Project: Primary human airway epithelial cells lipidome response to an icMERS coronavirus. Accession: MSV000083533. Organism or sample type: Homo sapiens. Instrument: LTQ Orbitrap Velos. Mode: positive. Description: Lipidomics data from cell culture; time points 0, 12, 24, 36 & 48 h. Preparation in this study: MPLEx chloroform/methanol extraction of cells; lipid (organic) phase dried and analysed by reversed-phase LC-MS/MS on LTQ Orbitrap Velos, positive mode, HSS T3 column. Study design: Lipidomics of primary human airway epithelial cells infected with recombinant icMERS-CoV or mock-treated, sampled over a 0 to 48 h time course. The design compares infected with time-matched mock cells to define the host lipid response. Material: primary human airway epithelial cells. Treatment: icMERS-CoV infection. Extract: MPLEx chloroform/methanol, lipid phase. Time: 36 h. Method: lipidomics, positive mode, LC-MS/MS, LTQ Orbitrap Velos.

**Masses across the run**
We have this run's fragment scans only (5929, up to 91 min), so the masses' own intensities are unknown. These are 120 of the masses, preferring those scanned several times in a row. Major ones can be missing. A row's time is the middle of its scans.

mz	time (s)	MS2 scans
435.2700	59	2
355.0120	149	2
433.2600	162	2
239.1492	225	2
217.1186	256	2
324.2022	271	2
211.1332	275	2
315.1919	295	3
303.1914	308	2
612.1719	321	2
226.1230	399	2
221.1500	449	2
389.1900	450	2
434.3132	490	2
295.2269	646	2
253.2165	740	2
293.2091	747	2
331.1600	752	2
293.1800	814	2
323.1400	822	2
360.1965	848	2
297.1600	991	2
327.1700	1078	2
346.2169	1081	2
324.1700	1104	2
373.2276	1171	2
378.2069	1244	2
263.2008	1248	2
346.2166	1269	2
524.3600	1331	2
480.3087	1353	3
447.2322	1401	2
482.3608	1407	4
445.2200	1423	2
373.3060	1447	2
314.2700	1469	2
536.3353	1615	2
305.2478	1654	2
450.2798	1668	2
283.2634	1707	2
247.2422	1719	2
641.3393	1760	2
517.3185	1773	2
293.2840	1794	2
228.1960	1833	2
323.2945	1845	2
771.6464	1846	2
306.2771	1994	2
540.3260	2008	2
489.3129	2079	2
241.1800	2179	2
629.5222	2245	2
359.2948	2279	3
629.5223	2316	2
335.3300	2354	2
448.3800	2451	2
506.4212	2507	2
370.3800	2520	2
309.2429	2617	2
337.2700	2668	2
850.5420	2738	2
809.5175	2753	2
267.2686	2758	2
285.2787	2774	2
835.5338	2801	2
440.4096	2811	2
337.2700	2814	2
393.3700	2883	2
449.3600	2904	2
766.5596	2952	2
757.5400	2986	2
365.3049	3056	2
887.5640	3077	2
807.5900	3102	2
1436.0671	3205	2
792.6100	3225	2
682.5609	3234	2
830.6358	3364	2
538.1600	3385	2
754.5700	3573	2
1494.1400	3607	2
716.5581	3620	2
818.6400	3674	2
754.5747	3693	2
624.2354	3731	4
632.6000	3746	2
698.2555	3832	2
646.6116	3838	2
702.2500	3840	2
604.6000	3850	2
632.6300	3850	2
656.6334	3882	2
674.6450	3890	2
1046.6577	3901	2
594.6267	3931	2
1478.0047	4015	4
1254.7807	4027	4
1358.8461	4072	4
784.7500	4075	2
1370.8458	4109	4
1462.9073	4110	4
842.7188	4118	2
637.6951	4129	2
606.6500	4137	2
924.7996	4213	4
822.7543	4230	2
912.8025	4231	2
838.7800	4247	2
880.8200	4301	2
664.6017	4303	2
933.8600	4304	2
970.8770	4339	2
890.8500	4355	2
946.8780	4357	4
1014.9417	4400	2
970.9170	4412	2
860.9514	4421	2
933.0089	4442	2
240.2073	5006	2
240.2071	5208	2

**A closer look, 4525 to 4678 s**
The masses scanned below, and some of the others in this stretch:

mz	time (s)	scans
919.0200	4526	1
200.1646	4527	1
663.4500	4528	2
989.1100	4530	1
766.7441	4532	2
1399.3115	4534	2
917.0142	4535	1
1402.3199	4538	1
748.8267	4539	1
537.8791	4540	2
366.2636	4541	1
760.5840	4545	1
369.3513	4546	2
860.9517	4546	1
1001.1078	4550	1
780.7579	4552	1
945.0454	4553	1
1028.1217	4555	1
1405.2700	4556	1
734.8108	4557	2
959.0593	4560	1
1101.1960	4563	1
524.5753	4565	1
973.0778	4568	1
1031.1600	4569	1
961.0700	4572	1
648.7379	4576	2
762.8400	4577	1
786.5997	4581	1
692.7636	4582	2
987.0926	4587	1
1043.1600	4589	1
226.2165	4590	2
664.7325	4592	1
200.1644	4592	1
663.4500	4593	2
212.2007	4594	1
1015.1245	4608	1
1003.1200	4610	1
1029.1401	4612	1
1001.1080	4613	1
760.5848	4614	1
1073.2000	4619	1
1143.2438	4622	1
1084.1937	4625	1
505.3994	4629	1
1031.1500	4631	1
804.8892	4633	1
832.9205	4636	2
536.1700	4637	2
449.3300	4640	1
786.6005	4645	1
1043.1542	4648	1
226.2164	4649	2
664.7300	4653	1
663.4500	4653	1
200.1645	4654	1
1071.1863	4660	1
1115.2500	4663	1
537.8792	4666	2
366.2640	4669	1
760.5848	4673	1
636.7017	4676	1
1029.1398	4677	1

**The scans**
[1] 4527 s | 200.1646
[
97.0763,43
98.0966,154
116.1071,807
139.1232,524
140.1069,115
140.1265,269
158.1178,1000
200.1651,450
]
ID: Ion C11H22NO2+, likely [M+H]+ of C11H21NO2; structure open. (p = 0.74).
Assigned peaks:
  200.1651 C11H22NO2+ (precursor)
  158.1178 C8H16NO2+
  140.1069 C8H14NO+
  116.1071 C6H14NO+
  98.0966 C6H12N+

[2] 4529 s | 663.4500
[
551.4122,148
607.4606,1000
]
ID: The ion is C42H64O4P+. A better scan would help confirm this.

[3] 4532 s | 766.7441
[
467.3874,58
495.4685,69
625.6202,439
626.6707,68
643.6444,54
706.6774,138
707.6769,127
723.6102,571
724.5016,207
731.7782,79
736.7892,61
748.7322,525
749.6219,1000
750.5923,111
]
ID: Best ion formula, uncertain: C52H96NO2+.

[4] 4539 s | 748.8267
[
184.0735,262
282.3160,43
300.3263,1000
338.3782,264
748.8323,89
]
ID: Tentative formulas, best first: C51H106NO+ 0.85. If C51H106NO+: fragments: 338.3782 C23H48N+, 300.3263 C19H42NO+, 282.3160 C19H40N+.

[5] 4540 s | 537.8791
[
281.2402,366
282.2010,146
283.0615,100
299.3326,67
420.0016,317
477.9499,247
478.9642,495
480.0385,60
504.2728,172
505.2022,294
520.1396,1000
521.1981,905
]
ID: Likely inorganic or metal-containing ion. A better scan would help confirm this. (p = 0.78)

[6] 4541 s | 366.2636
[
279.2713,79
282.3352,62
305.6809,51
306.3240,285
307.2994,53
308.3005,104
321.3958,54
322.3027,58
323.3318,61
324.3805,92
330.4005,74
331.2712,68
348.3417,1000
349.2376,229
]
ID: Best ion formula, uncertain: C21H36NO4+. Some main peaks are unassigned, so the spectrum may be mixed.

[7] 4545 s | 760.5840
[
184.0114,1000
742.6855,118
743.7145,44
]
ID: The ion is C42H83NO8P+. A better scan would help confirm this.

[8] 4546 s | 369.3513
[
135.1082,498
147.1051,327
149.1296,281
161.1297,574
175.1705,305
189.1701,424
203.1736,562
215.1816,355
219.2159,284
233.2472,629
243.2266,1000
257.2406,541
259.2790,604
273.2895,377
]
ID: The ion is C27H45+. A better scan would help confirm this. Some main peaks are unassigned, so the spectrum may be mixed.

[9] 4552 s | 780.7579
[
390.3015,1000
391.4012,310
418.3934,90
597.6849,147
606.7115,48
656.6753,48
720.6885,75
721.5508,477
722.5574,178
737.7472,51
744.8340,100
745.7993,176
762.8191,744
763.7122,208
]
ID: Best ion formula, uncertain: C53H98NO2+. A better scan would help confirm this. Some main peaks are unassigned, so the spectrum may be mixed.

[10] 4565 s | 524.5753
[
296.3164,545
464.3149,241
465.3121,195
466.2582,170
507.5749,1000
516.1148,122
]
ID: Best ion formula, uncertain: C35H74NO+.

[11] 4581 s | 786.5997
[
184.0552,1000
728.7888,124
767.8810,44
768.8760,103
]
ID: Best ion formula, uncertain: C44H85NO8P+. Some main peaks are unassigned, so the spectrum may be mixed.

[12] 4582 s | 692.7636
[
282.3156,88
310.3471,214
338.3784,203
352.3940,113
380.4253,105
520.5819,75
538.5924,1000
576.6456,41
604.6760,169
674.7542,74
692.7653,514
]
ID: Likely inorganic or metal-containing ion. A better scan would help confirm this. (p = 0.78)

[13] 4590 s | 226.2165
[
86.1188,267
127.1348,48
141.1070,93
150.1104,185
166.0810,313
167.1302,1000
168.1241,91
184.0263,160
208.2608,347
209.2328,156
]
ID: Best ion formula, uncertain: C14H28NO+. Some main peaks are unassigned, so the spectrum may be mixed.

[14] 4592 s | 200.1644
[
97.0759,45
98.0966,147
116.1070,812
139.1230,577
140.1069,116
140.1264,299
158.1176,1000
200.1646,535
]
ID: Ion C11H22NO2+, likely [M+H]+ of C11H21NO2; structure open. (p = 0.74).
Assigned peaks:
  200.1646 C11H22NO2+ (precursor)
  158.1176 C8H16NO2+
  140.1069 C8H14NO+
  116.1070 C6H14NO+
  98.0966 C6H12N+

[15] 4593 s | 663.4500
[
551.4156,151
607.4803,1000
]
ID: The ion is C42H64O4P+. A better scan would help confirm this. Some main peaks are unassigned, so the spectrum may be mixed.

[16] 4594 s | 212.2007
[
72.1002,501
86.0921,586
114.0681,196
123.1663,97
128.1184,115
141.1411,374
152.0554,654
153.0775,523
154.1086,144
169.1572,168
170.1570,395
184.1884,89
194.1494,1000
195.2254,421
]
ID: Best ion formula, uncertain: C13H26NO+. Some main peaks are unassigned, so the spectrum may be mixed.

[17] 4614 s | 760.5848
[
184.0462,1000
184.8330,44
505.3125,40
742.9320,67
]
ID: The ion is C42H83NO8P+.

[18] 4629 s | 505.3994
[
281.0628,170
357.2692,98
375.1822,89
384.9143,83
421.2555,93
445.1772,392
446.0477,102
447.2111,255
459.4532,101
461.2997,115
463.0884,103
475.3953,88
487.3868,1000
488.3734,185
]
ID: Best ion formula, uncertain: C30H53N2O4+.

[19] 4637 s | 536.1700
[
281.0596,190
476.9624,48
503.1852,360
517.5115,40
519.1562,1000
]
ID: Likely siloxane background ion. A better scan would help confirm this. (p = 0.93)

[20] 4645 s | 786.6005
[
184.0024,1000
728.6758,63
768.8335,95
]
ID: Best ion formula, uncertain: C44H85NO8P+. A better scan would help confirm this. (p = 0.79)

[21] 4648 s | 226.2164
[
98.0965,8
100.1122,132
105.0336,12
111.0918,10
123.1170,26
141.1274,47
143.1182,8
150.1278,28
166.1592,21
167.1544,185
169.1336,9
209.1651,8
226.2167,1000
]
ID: Best ion formula, uncertain: C14H28NO+. A better scan would help confirm this. (p = 0.80).
Assigned peaks:
  226.2167 C14H28NO+ (precursor)
  166.1592 C11H20N+
  141.1274 C9H17O+
  123.1170 C9H15+
  100.1122 C6H14N+
  98.0965 C6H12N+

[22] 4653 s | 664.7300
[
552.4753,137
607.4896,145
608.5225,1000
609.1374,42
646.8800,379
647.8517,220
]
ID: Likely inorganic or metal-containing ion. (p = 0.80)

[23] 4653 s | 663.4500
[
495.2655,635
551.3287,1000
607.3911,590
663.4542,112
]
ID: [M+H]+ of C42H63O4P, probably Tris(2,4-di-tert-butylphenyl)phosphate, CC(C)(C)c1ccc(OP(=O)(Oc2ccc(C(C)(C)C)cc2C(C)(C)C)Oc2ccc(C(C)(C)C)cc2C(C)(C)C)c(C(C)(C)C)c1. (p = 0.80). Class: Organic phosphoric acids and derivatives.
Candidates for C42H63O4P [M+H]+, with the chance of each:
  Tris(2,4-di-tert-butylphenyl)phosphate, CC(C)(C)c1ccc(OP(=O)(Oc2ccc(C(C)(C)C)cc2C(C)(C)C)Oc2ccc(C(C)(C)C)cc2C(C)(C)C)c(C(C)(C)C)c1: 0.80
  tris(3,5-ditert-butylphenyl) phosphate, CC(C)(C)c1cc(OP(=O)(Oc2cc(C(C)(C)C)cc(C(C)(C)C)c2)Oc2cc(C(C)(C)C)cc(C(C)(C)C)c2)cc(C(C)(C)C)c1: 0.04
  none of these: 0.16
Assigned peaks:
  663.4542 C42H64O4P+ (precursor)
  607.3911 C38H56O4P+
  551.3287 C34H48O4P+
  495.2655 C30H40O4P+

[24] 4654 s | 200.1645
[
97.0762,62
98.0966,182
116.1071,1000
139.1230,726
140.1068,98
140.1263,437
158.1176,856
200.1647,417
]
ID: Ion C11H22NO2+, likely [M+H]+ of C11H21NO2; structure open. (p = 0.74).
Assigned peaks:
  200.1647 C11H22NO2+ (precursor)
  158.1176 C8H16NO2+
  140.1068 C8H14NO+
  116.1071 C6H14NO+
  98.0966 C6H12N+

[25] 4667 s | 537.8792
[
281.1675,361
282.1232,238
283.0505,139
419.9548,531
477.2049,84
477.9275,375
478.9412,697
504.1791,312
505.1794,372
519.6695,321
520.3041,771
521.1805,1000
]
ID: Likely inorganic or metal-containing ion. A better scan would help confirm this. (p = 0.78)

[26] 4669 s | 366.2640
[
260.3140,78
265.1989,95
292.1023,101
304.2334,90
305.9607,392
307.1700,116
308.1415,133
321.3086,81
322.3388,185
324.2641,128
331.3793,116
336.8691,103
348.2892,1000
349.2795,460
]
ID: Best ion formula, uncertain: C21H36NO4+. A better scan would help confirm this. Some main peaks are unassigned, so the spectrum may be mixed.

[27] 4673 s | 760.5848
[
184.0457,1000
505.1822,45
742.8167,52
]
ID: The ion is C42H83NO8P+.

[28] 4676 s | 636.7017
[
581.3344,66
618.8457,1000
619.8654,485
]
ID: Best ion formula, uncertain: C43H90NO+.

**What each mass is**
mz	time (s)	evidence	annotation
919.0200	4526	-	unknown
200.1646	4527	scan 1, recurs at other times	probably C11H21NO2 [M+H]+ (perhaps background, or a peak's tail)
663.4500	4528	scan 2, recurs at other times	probably C42H64O4P+ (perhaps background, or a peak's tail)
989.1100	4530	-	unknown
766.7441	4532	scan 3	tentatively C52H96NO2+
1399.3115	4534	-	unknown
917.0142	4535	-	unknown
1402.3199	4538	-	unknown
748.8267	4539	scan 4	unknown
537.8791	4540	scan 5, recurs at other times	probably an inorganic or metal-containing ion (perhaps background, or a peak's tail)
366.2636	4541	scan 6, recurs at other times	tentatively C21H36NO4+ (the spectrum may be mixed) (perhaps background, or a peak's tail)
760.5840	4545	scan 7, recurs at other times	probably C42H83NO8P+ (perhaps background, or a peak's tail)
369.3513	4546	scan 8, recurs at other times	probably C27H45+ (the spectrum may be mixed) (perhaps background, or a peak's tail)
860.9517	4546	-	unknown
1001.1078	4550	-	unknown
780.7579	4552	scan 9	tentatively C53H98NO2+ (the spectrum may be mixed)
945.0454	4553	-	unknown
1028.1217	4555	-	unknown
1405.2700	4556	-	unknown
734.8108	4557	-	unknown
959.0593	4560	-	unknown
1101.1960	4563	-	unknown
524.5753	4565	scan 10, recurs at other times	tentatively C35H74NO+ (perhaps background, or a peak's tail)
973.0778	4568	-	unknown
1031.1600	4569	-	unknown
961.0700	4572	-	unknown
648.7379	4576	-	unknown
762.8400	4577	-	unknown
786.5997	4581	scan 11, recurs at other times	tentatively C44H85NO8P+ (the spectrum may be mixed) (perhaps background, or a peak's tail)
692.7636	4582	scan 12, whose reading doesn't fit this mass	unknown
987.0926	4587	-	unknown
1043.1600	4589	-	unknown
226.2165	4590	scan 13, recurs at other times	tentatively C14H28NO+ (the spectrum may be mixed) (perhaps background, or a peak's tail)
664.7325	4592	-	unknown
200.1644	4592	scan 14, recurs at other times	probably C11H21NO2 [M+H]+ (perhaps background, or a peak's tail)
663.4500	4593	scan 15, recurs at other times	probably C42H64O4P+ (the spectrum may be mixed) (perhaps background, or a peak's tail)
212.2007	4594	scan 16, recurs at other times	tentatively C13H26NO+ (the spectrum may be mixed) (perhaps background, or a peak's tail)
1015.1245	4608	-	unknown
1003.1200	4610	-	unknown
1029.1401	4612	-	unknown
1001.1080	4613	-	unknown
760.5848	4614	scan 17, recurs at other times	probably C42H83NO8P+ (perhaps background, or a peak's tail)
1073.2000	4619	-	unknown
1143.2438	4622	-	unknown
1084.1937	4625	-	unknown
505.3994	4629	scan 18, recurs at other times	tentatively C30H53N2O4+ (perhaps background, or a peak's tail)
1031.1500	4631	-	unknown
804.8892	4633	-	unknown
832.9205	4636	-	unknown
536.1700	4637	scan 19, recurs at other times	probably a siloxane background ion (perhaps background, or a peak's tail)
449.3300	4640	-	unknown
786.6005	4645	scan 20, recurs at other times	tentatively C44H85NO8P+ (perhaps background, or a peak's tail)
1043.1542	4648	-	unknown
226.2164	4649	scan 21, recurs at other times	tentatively C14H28NO+ (perhaps background, or a peak's tail)
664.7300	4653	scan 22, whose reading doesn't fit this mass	unknown
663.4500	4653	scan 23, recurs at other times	likely Tris(2,4-di-tert-butylphenyl)phosphate, C42H63O4P [M+H]+, usually a lab contaminant (perhaps background, or a peak's tail)
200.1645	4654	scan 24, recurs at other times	probably C11H21NO2 [M+H]+ (perhaps background, or a peak's tail)
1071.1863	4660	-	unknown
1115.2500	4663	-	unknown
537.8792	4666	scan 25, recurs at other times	probably an inorganic or metal-containing ion (perhaps background, or a peak's tail)
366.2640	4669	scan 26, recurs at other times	tentatively C21H36NO4+ (the spectrum may be mixed) (perhaps background, or a peak's tail)
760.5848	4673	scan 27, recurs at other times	probably C42H83NO8P+ (perhaps background, or a peak's tail)
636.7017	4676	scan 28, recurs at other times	tentatively C43H90NO+ (perhaps background, or a peak's tail)
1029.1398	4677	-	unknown